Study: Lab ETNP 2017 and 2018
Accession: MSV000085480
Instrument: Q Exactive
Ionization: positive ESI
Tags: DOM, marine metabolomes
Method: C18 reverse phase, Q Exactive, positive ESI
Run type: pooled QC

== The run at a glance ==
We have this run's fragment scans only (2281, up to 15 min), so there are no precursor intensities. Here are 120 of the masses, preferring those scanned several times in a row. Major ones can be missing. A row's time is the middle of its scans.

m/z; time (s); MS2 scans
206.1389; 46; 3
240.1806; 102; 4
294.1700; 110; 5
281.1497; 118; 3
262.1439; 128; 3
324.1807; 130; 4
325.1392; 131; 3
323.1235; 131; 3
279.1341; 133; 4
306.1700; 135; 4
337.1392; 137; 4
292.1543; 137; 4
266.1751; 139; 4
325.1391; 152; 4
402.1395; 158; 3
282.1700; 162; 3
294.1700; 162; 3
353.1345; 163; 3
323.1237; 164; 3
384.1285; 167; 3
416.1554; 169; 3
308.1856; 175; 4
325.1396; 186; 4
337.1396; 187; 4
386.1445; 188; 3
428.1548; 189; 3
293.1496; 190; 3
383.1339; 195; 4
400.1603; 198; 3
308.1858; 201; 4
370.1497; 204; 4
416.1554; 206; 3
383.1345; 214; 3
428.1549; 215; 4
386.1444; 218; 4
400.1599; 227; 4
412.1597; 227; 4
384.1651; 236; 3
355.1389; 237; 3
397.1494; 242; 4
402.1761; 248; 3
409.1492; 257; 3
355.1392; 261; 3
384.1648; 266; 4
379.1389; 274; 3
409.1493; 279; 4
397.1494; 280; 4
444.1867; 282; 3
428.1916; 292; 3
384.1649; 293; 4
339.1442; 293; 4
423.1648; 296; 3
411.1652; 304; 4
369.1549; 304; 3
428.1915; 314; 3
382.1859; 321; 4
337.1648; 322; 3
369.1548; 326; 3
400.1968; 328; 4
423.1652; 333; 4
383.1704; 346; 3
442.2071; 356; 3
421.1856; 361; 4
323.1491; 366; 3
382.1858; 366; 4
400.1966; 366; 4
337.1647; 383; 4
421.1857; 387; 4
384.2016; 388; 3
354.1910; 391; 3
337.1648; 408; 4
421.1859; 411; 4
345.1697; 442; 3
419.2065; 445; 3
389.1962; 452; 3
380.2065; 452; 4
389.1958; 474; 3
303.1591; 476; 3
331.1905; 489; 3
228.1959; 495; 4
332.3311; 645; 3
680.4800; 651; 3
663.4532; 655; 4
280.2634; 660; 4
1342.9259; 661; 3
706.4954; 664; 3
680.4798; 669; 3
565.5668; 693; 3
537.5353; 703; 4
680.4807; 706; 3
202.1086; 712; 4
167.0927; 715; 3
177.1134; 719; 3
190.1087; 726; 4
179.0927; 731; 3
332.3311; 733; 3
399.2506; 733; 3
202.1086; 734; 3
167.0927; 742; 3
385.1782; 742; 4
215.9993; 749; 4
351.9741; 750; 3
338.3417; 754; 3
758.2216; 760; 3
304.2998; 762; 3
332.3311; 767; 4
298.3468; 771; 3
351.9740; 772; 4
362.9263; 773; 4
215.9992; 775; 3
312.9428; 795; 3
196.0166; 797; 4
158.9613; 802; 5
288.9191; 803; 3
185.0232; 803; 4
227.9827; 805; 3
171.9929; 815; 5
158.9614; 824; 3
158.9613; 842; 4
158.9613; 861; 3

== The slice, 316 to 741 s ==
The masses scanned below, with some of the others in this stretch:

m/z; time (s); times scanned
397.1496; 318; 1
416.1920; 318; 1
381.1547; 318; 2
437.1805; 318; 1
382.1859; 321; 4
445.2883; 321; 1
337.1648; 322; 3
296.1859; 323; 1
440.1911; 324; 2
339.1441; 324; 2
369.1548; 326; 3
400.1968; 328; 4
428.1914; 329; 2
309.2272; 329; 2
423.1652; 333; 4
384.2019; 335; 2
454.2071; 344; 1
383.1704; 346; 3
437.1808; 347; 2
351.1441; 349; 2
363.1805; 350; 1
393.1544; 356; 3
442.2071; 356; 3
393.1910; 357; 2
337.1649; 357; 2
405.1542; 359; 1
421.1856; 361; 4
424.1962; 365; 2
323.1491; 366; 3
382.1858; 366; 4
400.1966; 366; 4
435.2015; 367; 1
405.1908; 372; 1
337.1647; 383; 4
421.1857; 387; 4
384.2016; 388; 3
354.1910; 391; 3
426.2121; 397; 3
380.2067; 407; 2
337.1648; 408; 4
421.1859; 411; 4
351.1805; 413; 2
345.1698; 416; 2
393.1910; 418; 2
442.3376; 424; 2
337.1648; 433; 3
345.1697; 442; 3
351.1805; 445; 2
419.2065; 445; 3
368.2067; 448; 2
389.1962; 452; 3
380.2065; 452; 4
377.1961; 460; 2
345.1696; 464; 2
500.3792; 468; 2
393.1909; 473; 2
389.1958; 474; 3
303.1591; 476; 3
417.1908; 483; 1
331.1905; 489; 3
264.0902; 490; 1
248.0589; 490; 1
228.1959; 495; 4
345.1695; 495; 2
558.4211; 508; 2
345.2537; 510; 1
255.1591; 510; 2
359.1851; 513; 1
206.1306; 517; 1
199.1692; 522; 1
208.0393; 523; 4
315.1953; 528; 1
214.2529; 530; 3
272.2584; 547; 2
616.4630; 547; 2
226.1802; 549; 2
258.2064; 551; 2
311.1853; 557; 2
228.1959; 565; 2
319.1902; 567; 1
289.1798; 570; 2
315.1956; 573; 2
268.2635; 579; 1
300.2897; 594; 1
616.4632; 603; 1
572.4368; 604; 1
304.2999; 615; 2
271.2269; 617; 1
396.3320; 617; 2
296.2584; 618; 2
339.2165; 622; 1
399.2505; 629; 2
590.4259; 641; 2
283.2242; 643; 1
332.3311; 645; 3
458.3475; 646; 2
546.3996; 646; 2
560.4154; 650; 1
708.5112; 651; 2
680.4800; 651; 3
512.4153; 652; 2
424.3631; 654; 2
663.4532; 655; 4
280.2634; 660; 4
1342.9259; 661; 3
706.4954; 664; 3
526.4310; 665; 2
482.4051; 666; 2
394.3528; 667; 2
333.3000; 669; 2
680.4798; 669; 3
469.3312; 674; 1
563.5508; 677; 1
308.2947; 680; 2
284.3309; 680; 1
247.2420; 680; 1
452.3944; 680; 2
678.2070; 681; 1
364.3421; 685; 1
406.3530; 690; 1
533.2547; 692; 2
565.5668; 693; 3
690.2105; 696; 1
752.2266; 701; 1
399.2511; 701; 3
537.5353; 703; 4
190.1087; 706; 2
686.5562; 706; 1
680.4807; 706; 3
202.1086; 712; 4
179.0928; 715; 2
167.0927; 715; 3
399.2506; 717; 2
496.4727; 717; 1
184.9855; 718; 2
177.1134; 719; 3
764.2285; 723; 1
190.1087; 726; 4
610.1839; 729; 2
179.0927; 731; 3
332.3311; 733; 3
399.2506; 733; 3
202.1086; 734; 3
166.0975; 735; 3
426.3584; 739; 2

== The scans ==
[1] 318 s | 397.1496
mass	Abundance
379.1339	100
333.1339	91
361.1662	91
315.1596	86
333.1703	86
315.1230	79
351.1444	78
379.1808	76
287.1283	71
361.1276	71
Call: C19H25O9+; most likely C19H24O9 as [M+H]+. No structure assigned.
Assigned peaks:
  287.1283 C17H19O4+
  315.1230 C18H19O5+
  333.1339 C18H21O6+
  351.1444 C18H23O7+
  361.1276 C19H21O7+

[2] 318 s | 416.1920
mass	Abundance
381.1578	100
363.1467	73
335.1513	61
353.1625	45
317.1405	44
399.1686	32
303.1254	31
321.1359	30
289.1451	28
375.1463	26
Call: Best ion formula, uncertain: C19H30NO9+. Another ion of the same compound would help confirm this.

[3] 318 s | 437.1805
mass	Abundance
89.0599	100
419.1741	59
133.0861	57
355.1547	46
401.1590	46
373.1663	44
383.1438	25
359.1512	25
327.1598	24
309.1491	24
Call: Mass differences fit 2 H2O to 401.1590. Fragments with one fitting formula: 133.0861 C6H13O3+, 89.0599 C4H9O2+. Often a marker: 133.0861 (polyethylene glycol unit), 89.0599 (polyethylene glycol unit); isomers are possible.

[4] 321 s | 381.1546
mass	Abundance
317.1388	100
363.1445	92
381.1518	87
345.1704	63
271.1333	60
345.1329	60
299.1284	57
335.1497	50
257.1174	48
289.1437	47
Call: Mass differences fit H2O to 363.1445, 2 H2O to 345.1329, CH2O2 to 335.1497, CH2O2 + H2O to 317.1388.

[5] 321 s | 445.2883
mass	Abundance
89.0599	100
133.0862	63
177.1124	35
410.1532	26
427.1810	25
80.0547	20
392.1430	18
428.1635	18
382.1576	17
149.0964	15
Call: Fragments with one fitting formula: 149.0964 C10H13O+, 133.0862 C6H13O3+, 89.0599 C4H9O2+. Often a marker: 133.0862 (polyethylene glycol unit), 89.0599 (polyethylene glycol unit); isomers are possible.

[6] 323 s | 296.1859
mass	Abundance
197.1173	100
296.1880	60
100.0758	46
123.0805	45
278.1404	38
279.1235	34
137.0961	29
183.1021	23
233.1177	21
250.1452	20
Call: Ranked ion formulas (unconfirmed): C16H26NO4+ 0.80. Top candidate: [M+H]+ of C16H25NO4. Under C16H26NO4+: assigned ions: 233.1177 C14H17O3+, 197.1173 C11H17O3+, 183.1021 C10H15O3+, 137.0961 C9H13O+, 123.0805 C8H11O+, 100.0758 C5H10NO+. Mass differences fit C2H6O to 250.1452.

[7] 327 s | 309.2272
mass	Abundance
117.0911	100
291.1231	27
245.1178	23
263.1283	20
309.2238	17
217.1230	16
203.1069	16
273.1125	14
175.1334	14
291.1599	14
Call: C15H33O6+; most likely C15H32O6 as [M+H]+. No structure assigned.

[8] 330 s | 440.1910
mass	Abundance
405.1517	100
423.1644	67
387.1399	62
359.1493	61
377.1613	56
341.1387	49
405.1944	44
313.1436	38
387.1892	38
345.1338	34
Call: Ion formula C21H30NO9+; adduct and structure open.
Assigned peaks:
  313.1436 C19H21O4+
  341.1387 C20H21O5+
  345.1338 C19H21O6+
  359.1493 C20H23O6+
  387.1892 C18H29NO8+•
  423.1644 C21H27O9+

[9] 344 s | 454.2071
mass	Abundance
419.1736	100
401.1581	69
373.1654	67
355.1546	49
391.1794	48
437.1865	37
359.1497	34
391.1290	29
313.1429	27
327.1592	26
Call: C22H32NO9+; most likely C22H28O9 as [M+NH4]+. No structure assigned. Likely class: Prenol lipids.
Assigned peaks:
  313.1429 C19H21O4+
  327.1592 C20H23O4+
  355.1546 C21H23O5+
  359.1497 C20H23O6+
  373.1654 C21H25O6+

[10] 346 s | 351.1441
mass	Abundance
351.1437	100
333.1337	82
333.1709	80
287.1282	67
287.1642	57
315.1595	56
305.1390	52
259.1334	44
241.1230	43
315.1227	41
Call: C18H23O7+; most likely C18H22O7 as [M+H]+. No structure assigned.
Assigned peaks:
  241.1230 C16H17O2+
  259.1334 C16H19O3+
  287.1282 C17H19O4+
  305.1390 C17H21O5+
  315.1227 C18H19O5+
  333.1337 C18H21O6+
  351.1437 C18H23O7+ precursor

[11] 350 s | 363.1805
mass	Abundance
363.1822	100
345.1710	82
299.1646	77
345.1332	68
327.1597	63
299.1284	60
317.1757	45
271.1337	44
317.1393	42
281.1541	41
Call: C20H27O6+; most likely C20H26O6 as [M+H]+. No structure assigned.
Assigned peaks:
  271.1337 C17H19O3+
  281.1541 C19H21O2+
  299.1284 C18H19O4+
  299.1646 C19H23O3+
  317.1393 C18H21O5+
  317.1757 C19H25O4+
  327.1597 C20H23O4+
  363.1822 C20H27O6+ precursor

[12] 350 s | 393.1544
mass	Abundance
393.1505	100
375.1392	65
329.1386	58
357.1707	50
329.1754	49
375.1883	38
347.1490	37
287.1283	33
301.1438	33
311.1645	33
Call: Mass differences fit CH2O2 to 347.1490, CH2O2 + H2O to 329.1386.

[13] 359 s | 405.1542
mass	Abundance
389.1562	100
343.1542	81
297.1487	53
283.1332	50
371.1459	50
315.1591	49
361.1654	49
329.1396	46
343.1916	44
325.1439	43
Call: Probably not a sample metabolite as such: calcium adduct ion, CaC15H29N2O8+.

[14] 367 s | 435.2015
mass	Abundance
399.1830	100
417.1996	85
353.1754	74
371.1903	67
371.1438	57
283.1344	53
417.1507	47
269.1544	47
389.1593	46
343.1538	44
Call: C23H31O8+; most likely C23H30O8 as [M+H]+. No structure assigned.
Assigned peaks:
  269.1544 C18H21O2+
  343.1538 C20H23O5+
  353.1754 C22H25O4+
  389.1593 C21H25O7+

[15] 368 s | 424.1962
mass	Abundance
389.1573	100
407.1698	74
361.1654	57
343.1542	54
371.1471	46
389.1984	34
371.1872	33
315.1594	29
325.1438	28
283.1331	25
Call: C21H30NO8+; most likely C21H26O8 as [M+NH4]+. No structure assigned.
Assigned peaks:
  283.1331 C18H19O3+
  315.1594 C19H23O4+
  325.1438 C20H21O4+
  343.1542 C20H23O5+
  361.1654 C20H25O6+
  407.1698 C21H27O8+

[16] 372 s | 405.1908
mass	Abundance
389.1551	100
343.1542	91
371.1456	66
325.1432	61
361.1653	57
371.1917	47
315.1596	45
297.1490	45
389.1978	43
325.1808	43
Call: C22H29O7+; most likely C22H28O7 as [M+H]+. No structure assigned.
Assigned peaks:
  297.1490 C19H21O3+
  315.1596 C19H23O4+
  325.1432 C20H21O4+
  325.1808 C21H25O3+
  343.1542 C20H23O5+
  361.1653 C20H25O6+

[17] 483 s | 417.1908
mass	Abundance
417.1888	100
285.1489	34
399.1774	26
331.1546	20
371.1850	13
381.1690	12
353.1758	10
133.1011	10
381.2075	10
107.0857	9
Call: Ion formula C23H29O7+; adduct and structure open.
Assigned peaks:
  107.0857 C8H11+
  133.1011 C10H13+
  285.1489 C18H21O3+
  331.1546 C19H23O5+
  353.1758 C22H25O4+
  371.1850 C22H27O5+
  381.1690 C23H25O5+
  417.1888 C23H29O7+ precursor

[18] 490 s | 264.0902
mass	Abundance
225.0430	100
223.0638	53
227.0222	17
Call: Reads as siloxane background ion.

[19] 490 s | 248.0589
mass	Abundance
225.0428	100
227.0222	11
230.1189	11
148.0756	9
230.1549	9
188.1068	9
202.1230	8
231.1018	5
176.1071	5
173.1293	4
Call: Reads as siloxane background ion.

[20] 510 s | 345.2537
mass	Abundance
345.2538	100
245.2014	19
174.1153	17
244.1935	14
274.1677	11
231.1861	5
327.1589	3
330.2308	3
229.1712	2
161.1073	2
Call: C21H33N2O2+; most likely C21H32N2O2 as [M+H]+. No structure assigned. This scan alone may not settle the call.
Assigned peaks:
  161.1073 C10H13N2+
  174.1153 C11H14N2+•
  231.1861 C15H23N2+
  244.1935 C16H24N2+•
  245.2014 C16H25N2+
  274.1677 C16H22N2O2+•
  330.2308 C20H30N2O2+•
  345.2538 C21H33N2O2+ precursor

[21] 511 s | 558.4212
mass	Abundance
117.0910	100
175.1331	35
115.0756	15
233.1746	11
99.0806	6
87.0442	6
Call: [M+NH4]+ of C27H56O10; best candidate, uncertain: PPG (9), CC(O)COC(C)COC(C)COC(C)COC(C)COC(C)COC(C)COC(C)COC(C)CO. Likely class: Organooxygen compounds.
Assigned peaks:
  87.0442 C4H7O2+
  99.0806 C6H11O+
  115.0756 C6H11O2+
  117.0910 C6H13O2+
  175.1331 C9H19O3+
  233.1746 C12H25O4+
Candidates for C27H56O10 [M+NH4]+, with the chance of each:
  PPG (9), CC(O)COC(C)COC(C)COC(C)COC(C)COC(C)COC(C)COC(C)COC(C)CO, p=0.67
  other, p=0.33

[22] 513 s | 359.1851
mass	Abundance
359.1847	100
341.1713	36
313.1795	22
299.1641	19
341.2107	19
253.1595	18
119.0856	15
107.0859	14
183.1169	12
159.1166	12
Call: Ion formula C21H27O5+; adduct and structure open.
Assigned peaks:
  107.0859 C8H11+
  119.0856 C9H11+
  159.1166 C12H15+
  183.1169 C14H15+
  253.1595 C18H21O+
  299.1641 C19H23O3+
  313.1795 C20H25O3+
  359.1847 C21H27O5+ precursor

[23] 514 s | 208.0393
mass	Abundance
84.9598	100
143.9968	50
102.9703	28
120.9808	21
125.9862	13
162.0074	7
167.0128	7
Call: Probably not a sample metabolite as such: calcium adduct ion, CaC7H10N3O2+.

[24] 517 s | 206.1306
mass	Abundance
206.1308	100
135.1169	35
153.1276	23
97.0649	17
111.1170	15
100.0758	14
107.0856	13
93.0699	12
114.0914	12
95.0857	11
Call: Best ion formula, uncertain: C10H21ClNO+.
Assigned peaks:
  93.0699 C7H9+
  95.0857 C7H11+
  97.0649 C6H9O+
  100.0758 C5H10NO+
  107.0856 C8H11+
  111.1170 C8H15+
  114.0914 C6H12NO+
  206.1308 C10H21ClNO+ precursor

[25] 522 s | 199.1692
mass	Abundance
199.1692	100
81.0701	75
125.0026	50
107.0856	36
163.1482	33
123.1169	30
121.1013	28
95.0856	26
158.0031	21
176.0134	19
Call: C12H23O2+; most likely C12H22O2 as [M+H]+. No structure assigned.
Assigned peaks:
  81.0701 C6H9+
  95.0856 C7H11+
  107.0856 C8H11+
  121.1013 C9H13+
  123.1169 C9H15+
  163.1482 C12H19+
  199.1692 C12H23O2+ precursor

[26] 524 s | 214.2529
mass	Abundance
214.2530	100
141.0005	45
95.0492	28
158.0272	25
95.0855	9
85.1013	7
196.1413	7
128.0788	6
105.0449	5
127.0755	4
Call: Best ion formula, uncertain: C14H32N+. This scan alone may not settle the call.

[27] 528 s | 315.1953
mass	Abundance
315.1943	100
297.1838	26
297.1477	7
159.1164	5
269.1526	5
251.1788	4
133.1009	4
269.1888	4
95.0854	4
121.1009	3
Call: Ion formula C20H27O3+; adduct and structure open.

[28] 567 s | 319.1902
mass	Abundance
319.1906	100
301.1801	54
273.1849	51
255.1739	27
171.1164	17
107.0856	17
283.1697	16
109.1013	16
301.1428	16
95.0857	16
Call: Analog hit: 3,8,12,16-tetramethyl-7,18-dioxatricyclo[13.3.0.06,8]octadeca-2,11,15-trien-17-one | CC1=CCCC2(C)OC2CCC(C)=CC2OC(=O)C(C)=C2CC1 | [M+H]+ | delta +1.9793 | +O -CH2. That gives C19H26O4 ([M+H]+). The scaffold is a hypothesis.
Assigned peaks:
  95.0857 C7H11+
  107.0856 C8H11+
  109.1013 C8H13+
  171.1164 C13H15+
  255.1739 C18H23O+
  273.1849 C18H25O2+
  283.1697 C19H23O2+
  301.1801 C19H25O3+
  319.1906 C19H27O4+ precursor

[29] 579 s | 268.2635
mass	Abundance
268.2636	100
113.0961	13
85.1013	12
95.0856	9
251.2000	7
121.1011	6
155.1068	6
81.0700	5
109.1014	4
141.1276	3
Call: Ion formula C17H34NO+; adduct and structure open. Another ion of the same compound would help confirm this.
Assigned peaks:
  81.0700 C6H9+
  85.1013 C6H13+
  95.0856 C7H11+
  109.1014 C8H13+
  113.0961 C7H13O+
  121.1011 C9H13+
  141.1276 C9H17O+
  268.2636 C17H34NO+ precursor

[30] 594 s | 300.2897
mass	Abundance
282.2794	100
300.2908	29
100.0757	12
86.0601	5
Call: [M+H]+ of SPB 18:1;O2, C18H37NO2; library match, given at the level the spectrum supports. The places of the oxygens and of any double bond are not determined. Belongs to sphingoid base.
Assigned peaks:
  282.2794 C18H36NO+
  300.2908 C18H38NO2+ precursor

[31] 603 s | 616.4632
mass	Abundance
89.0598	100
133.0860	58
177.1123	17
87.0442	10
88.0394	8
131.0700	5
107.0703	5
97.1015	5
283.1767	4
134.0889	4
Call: Ion formula C30H66NO11+; adduct and structure open. Likely class: Organooxygen compounds.
Assigned peaks:
  87.0442 C4H7O2+
  89.0598 C4H9O2+
  97.1015 C7H13+
  107.0703 C4H11O3+
  131.0700 C6H11O3+
  133.0860 C6H13O3+
  177.1123 C8H17O4+

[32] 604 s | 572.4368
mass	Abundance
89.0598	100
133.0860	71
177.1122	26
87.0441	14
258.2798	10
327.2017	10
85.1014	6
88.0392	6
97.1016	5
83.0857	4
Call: Ion formula C28H62NO10+; adduct and structure open.
Assigned peaks:
  83.0857 C6H11+
  85.1014 C6H13+
  87.0441 C4H7O2+
  89.0598 C4H9O2+
  97.1016 C7H13+
  133.0860 C6H13O3+
  177.1122 C8H17O4+
  258.2798 C16H36NO+
  327.2017 C14H31O8+

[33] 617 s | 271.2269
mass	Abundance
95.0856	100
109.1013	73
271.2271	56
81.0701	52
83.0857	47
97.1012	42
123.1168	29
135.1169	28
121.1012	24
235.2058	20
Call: C16H31O3+; most likely C16H30O3 as [M+H]+. No structure assigned.
Assigned peaks:
  81.0701 C6H9+
  83.0857 C6H11+
  95.0856 C7H11+
  97.1012 C7H13+
  109.1013 C8H13+
  121.1012 C9H13+
  123.1168 C9H15+
  135.1169 C10H15+
  235.2058 C16H27O+
  271.2271 C16H31O3+ precursor

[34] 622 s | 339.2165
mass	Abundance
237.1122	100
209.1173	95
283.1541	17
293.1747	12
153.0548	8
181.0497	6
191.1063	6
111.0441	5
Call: C19H31O5+; most likely C19H30O5 as [M+H]+. No structure assigned. Likely class: Carboxylic acids and derivatives.
Assigned peaks:
  111.0441 C6H7O2+
  153.0548 C8H9O3+
  181.0497 C9H9O4+
  191.1063 C12H15O2+
  209.1173 C12H17O3+
  237.1122 C13H17O4+
  283.1541 C15H23O5+
  293.1747 C17H25O4+

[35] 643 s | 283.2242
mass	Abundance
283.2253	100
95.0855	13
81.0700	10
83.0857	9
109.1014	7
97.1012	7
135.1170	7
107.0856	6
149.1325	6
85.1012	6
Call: C15H32NaO3+; most likely C15H32O3 as [M+Na]+. No structure assigned. Another ion of the same compound would help confirm this.
Assigned peaks:
  81.0700 C6H9+
  83.0857 C6H11+
  85.1012 C6H13+
  95.0855 C7H11+
  97.1012 C7H13+
  107.0856 C8H11+
  109.1014 C8H13+
  135.1170 C10H15+
  149.1325 C11H17+
  283.2253 C15H32NaO3+ precursor

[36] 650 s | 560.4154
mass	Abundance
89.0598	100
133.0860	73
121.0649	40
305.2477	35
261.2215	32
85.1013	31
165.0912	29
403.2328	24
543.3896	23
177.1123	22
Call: C30H58NO8+; most likely C30H54O8 as [M+NH4]+. No structure assigned.
Assigned peaks:
  85.1013 C6H13+
  121.0649 C8H9O+
  165.0912 C10H13O2+
  261.2215 C18H29O+
  305.2477 C20H33O2+
  403.2328 C20H35O8+
  543.3896 C30H55O8+

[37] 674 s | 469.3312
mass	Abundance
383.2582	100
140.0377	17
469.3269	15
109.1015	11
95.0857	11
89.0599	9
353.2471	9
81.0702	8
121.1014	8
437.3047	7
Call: Ion formula C30H45O4+; adduct and structure open.
Assigned peaks:
  81.0702 C6H9+
  95.0857 C7H11+
  109.1015 C8H13+
  121.1014 C9H13+
  353.2471 C24H33O2+
  383.2582 C25H35O3+
  437.3047 C29H41O3+
  469.3269 C30H45O4+ precursor

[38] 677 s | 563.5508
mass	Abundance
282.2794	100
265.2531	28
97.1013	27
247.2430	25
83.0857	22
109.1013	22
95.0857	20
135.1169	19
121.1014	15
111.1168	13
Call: Ion formula C36H71N2O2+; adduct and structure open. Likely class: Fatty Acyls.
Assigned peaks:
  83.0857 C6H11+
  95.0857 C7H11+
  97.1013 C7H13+
  109.1013 C8H13+
  111.1168 C8H15+
  121.1014 C9H13+
  135.1169 C10H15+
  247.2430 C18H31+
  265.2531 C18H33O+
  282.2794 C18H36NO+

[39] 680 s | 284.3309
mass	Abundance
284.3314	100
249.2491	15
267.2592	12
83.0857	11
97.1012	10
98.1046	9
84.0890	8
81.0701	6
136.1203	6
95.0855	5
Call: Fragments with one fitting formula: 83.0857 C6H11+, 81.0701 C6H9+.

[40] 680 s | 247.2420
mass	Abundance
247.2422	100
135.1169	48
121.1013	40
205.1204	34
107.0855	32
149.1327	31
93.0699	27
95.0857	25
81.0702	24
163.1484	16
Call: Ion formula C18H31+; adduct and structure open. May be an in-source fragment.
Assigned peaks:
  81.0702 C6H9+
  93.0699 C7H9+
  95.0857 C7H11+
  107.0855 C8H11+
  121.1013 C9H13+
  135.1169 C10H15+
  149.1327 C11H17+
  163.1484 C12H19+
  247.2422 C18H31+ precursor

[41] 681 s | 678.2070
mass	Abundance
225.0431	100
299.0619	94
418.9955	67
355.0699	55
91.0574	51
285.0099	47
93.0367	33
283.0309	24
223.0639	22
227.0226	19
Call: Reads as siloxane background ion.

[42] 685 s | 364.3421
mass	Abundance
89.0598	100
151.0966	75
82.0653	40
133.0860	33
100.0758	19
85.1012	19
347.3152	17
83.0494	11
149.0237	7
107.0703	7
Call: Ion formula C20H46NO4+; adduct and structure open. Likely class: Organooxygen compounds.
Assigned peaks:
  83.0494 C5H7O+
  85.1012 C6H13+
  107.0703 C4H11O3+
  151.0966 C6H15O4+
  347.3152 C20H43O4+

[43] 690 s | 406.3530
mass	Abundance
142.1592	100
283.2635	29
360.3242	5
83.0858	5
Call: Ion formula C22H48NO5+; adduct and structure open. Likely class: Fatty Acyls.
Assigned peaks:
  83.0858 C6H11+

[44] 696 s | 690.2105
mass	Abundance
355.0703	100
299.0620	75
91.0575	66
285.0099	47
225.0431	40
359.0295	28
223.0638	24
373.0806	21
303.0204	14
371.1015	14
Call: Reads as siloxane background ion.

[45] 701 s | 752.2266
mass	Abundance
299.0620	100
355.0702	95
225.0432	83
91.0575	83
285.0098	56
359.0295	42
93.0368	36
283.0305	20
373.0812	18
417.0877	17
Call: Reads as siloxane background ion.

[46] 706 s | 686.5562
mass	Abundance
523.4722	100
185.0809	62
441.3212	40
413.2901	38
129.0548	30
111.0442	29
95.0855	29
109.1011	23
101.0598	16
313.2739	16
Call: Best ion formula, uncertain: C39H76NO8+.
Assigned peaks:
  95.0855 C7H11+
  101.0598 C5H9O2+
  109.1011 C8H13+
  111.0442 C6H7O2+
  129.0548 C6H9O3+
  185.0809 C9H13O4+
  313.2739 C19H37O3+
  413.2901 C23H41O6+
  441.3212 C25H45O6+
  523.4722 C33H63O4+

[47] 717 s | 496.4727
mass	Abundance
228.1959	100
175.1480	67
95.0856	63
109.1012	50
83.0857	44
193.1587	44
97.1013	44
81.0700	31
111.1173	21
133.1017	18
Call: Ranked ion formulas (unconfirmed): C31H62NO3+ 0.85. Under C31H62NO3+: fragments: 228.1959 C13H26NO2+, 193.1587 C13H21O+, 175.1480 C13H19+, 133.1017 C10H13+, 111.1173 C8H15+, 109.1012 C8H13+, 97.1013 C7H13+, 95.0856 C7H11+, 83.0857 C6H11+, 81.0700 C6H9+.

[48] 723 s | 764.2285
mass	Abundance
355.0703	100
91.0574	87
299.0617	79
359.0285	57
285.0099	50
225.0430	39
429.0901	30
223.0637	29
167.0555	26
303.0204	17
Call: Reads as siloxane background ion.

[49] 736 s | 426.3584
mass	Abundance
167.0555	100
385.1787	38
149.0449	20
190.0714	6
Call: Reads as siloxane background ion.

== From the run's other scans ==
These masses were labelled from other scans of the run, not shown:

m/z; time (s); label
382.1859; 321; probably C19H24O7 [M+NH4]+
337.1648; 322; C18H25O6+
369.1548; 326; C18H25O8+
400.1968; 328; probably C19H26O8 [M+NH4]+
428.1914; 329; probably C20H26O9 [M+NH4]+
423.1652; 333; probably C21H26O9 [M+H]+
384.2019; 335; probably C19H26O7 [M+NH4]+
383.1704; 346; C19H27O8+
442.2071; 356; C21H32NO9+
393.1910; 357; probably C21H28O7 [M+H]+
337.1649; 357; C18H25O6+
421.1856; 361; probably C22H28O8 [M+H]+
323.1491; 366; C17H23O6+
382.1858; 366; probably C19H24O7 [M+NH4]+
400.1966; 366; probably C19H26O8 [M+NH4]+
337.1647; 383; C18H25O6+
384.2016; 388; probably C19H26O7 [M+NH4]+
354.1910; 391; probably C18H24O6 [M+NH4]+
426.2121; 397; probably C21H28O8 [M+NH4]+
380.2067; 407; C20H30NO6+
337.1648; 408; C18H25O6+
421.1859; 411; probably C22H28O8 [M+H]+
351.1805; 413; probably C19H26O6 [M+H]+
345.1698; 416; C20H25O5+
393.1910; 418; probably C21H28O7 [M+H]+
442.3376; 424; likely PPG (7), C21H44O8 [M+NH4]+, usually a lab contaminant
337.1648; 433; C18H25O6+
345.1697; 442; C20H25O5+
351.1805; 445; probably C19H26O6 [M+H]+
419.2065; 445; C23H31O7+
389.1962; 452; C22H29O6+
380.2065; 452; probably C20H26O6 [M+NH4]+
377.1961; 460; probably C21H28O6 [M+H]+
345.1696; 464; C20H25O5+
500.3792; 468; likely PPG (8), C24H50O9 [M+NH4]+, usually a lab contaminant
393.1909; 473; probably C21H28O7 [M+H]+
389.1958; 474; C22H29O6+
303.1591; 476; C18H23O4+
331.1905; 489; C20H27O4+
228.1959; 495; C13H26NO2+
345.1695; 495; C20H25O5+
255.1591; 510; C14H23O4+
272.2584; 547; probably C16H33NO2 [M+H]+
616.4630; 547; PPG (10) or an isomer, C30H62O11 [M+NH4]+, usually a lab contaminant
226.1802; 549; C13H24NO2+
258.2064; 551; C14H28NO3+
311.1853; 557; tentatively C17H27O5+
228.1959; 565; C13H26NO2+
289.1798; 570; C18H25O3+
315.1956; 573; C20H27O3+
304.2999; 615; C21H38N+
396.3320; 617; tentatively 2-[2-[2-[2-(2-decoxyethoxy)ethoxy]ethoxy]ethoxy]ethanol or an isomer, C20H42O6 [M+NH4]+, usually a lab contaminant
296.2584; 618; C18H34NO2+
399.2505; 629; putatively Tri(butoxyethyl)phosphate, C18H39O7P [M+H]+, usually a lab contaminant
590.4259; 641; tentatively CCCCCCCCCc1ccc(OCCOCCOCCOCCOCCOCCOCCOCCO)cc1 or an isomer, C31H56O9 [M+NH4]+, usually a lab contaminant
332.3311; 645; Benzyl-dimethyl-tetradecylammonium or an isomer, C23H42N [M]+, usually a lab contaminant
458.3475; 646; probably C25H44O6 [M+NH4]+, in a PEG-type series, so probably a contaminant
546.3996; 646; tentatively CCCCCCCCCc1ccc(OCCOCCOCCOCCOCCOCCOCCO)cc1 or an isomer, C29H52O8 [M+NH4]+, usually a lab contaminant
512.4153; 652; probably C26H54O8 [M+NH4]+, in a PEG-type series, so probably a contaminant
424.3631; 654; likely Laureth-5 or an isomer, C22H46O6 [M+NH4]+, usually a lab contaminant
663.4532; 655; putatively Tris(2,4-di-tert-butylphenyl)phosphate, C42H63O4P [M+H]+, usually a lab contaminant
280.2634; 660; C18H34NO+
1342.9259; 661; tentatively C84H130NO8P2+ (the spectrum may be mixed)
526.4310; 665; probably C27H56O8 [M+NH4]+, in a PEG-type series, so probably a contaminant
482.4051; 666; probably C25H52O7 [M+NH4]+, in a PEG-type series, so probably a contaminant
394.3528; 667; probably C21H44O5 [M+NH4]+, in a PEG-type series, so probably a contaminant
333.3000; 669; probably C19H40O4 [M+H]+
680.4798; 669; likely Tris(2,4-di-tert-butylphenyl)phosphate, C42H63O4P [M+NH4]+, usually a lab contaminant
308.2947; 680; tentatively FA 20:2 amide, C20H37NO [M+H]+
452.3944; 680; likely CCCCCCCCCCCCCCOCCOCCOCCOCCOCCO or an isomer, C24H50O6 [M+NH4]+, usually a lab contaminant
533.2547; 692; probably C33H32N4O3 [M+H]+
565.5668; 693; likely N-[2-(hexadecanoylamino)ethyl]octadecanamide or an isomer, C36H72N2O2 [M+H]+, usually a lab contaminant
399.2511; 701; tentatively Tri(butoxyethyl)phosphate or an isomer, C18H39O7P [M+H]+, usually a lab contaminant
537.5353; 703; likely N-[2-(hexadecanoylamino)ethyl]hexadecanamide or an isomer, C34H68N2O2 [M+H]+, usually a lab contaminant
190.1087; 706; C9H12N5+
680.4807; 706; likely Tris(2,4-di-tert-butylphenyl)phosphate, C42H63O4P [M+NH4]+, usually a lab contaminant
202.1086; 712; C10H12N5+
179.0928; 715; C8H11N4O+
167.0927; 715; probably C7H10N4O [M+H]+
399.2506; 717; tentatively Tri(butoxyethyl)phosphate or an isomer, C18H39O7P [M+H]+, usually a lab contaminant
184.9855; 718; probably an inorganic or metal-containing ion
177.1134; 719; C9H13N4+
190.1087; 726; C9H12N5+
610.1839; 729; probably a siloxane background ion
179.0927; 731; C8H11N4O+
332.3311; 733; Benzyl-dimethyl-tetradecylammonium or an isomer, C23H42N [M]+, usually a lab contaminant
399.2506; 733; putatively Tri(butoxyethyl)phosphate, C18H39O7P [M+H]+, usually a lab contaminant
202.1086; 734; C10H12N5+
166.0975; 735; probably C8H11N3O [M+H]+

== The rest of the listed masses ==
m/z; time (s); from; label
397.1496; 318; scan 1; probably C19H24O9 [M+H]+
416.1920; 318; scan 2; tentatively C19H30NO9+
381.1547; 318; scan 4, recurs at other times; unassigned (perhaps background, or a peak's tail)
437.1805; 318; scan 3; unassigned
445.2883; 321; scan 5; unassigned
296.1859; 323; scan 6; unassigned
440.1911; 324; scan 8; C21H30NO9+
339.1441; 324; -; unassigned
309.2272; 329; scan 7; probably C15H32O6 [M+H]+
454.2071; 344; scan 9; probably C22H28O9 [M+NH4]+
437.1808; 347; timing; probably [M+H]+ of the molecule that gives 454.2071 (C22H28O9)
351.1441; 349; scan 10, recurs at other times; probably C18H22O7 [M+H]+ (perhaps background, or a peak's tail)
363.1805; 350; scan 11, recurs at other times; probably C20H26O6 [M+H]+ (perhaps background, or a peak's tail)
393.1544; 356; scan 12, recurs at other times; unassigned (perhaps background, or a peak's tail)
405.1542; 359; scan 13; probably a calcium adduct ion
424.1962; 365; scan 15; probably C21H26O8 [M+NH4]+
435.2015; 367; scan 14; probably C23H30O8 [M+H]+
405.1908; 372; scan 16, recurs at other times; probably C22H28O7 [M+H]+ (perhaps background, or a peak's tail)
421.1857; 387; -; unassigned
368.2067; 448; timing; probably [M+NH4]+ of the molecule that gives 351.1805 (C19H26O6)
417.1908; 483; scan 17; C23H29O7+
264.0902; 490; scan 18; probably a siloxane background ion
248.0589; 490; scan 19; probably a siloxane background ion
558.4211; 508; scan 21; tentatively PPG (9), C27H56O10 [M+NH4]+, usually a lab contaminant
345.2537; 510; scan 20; probably C21H32N2O2 [M+H]+
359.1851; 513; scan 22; C21H27O5+
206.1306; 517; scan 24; tentatively C10H21ClNO+
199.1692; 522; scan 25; probably C12H22O2 [M+H]+
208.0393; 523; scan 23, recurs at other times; probably a calcium adduct ion (perhaps background, or a peak's tail)
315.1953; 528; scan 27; probably C20H27O3+
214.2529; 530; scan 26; tentatively C14H32N+
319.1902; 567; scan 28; probably C19H26O4 [M+H]+
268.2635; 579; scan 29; probably C17H34NO+
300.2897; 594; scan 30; putatively SPB 18:1;O2, C18H37NO2 [M+H]+
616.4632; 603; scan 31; C30H66NO11+, in a PEG-type series, so probably a contaminant
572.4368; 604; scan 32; C28H62NO10+, in a PEG-type series, so probably a contaminant
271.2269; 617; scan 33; probably C16H30O3 [M+H]+
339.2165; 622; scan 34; probably C19H30O5 [M+H]+
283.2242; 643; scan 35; probably C15H32O3 [M+Na]+
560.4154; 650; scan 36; probably C30H54O8 [M+NH4]+
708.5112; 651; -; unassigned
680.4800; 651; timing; probably [M+NH4]+ of the molecule that gives 663.4532 (putatively Tris(2,4-di-tert-butylphenyl)phosphate), usually a lab contaminant
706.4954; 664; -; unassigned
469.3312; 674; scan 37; C30H45O4+
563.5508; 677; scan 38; C36H71N2O2+
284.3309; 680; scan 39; unassigned
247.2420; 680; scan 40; C18H31+
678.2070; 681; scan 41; probably a siloxane background ion
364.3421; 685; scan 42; C20H46NO4+, in a PEG-type series, so probably a contaminant
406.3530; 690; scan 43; C22H48NO5+
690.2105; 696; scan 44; probably a siloxane background ion
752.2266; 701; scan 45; probably a siloxane background ion
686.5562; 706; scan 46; tentatively C39H76NO8+
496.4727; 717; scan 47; unassigned
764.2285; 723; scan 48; probably a siloxane background ion
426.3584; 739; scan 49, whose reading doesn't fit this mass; unassigned

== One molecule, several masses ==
- At 344 s, 2 masses probably come from one molecule, C22H28O9: 454.2071 [M+NH4]+ and 437.1808 [M+H]+.
- At 445 s, 2 masses probably come from one molecule, C19H26O6: 351.1805 [M+H]+ and 368.2067 [M+NH4]+.
- At 655 s, 2 masses probably come from one molecule, putatively Tris(2,4-di-tert-butylphenyl)phosphate (C42H63O4P), usually a lab contaminant: 663.4532 [M+H]+ and 680.4800 [M+NH4]+.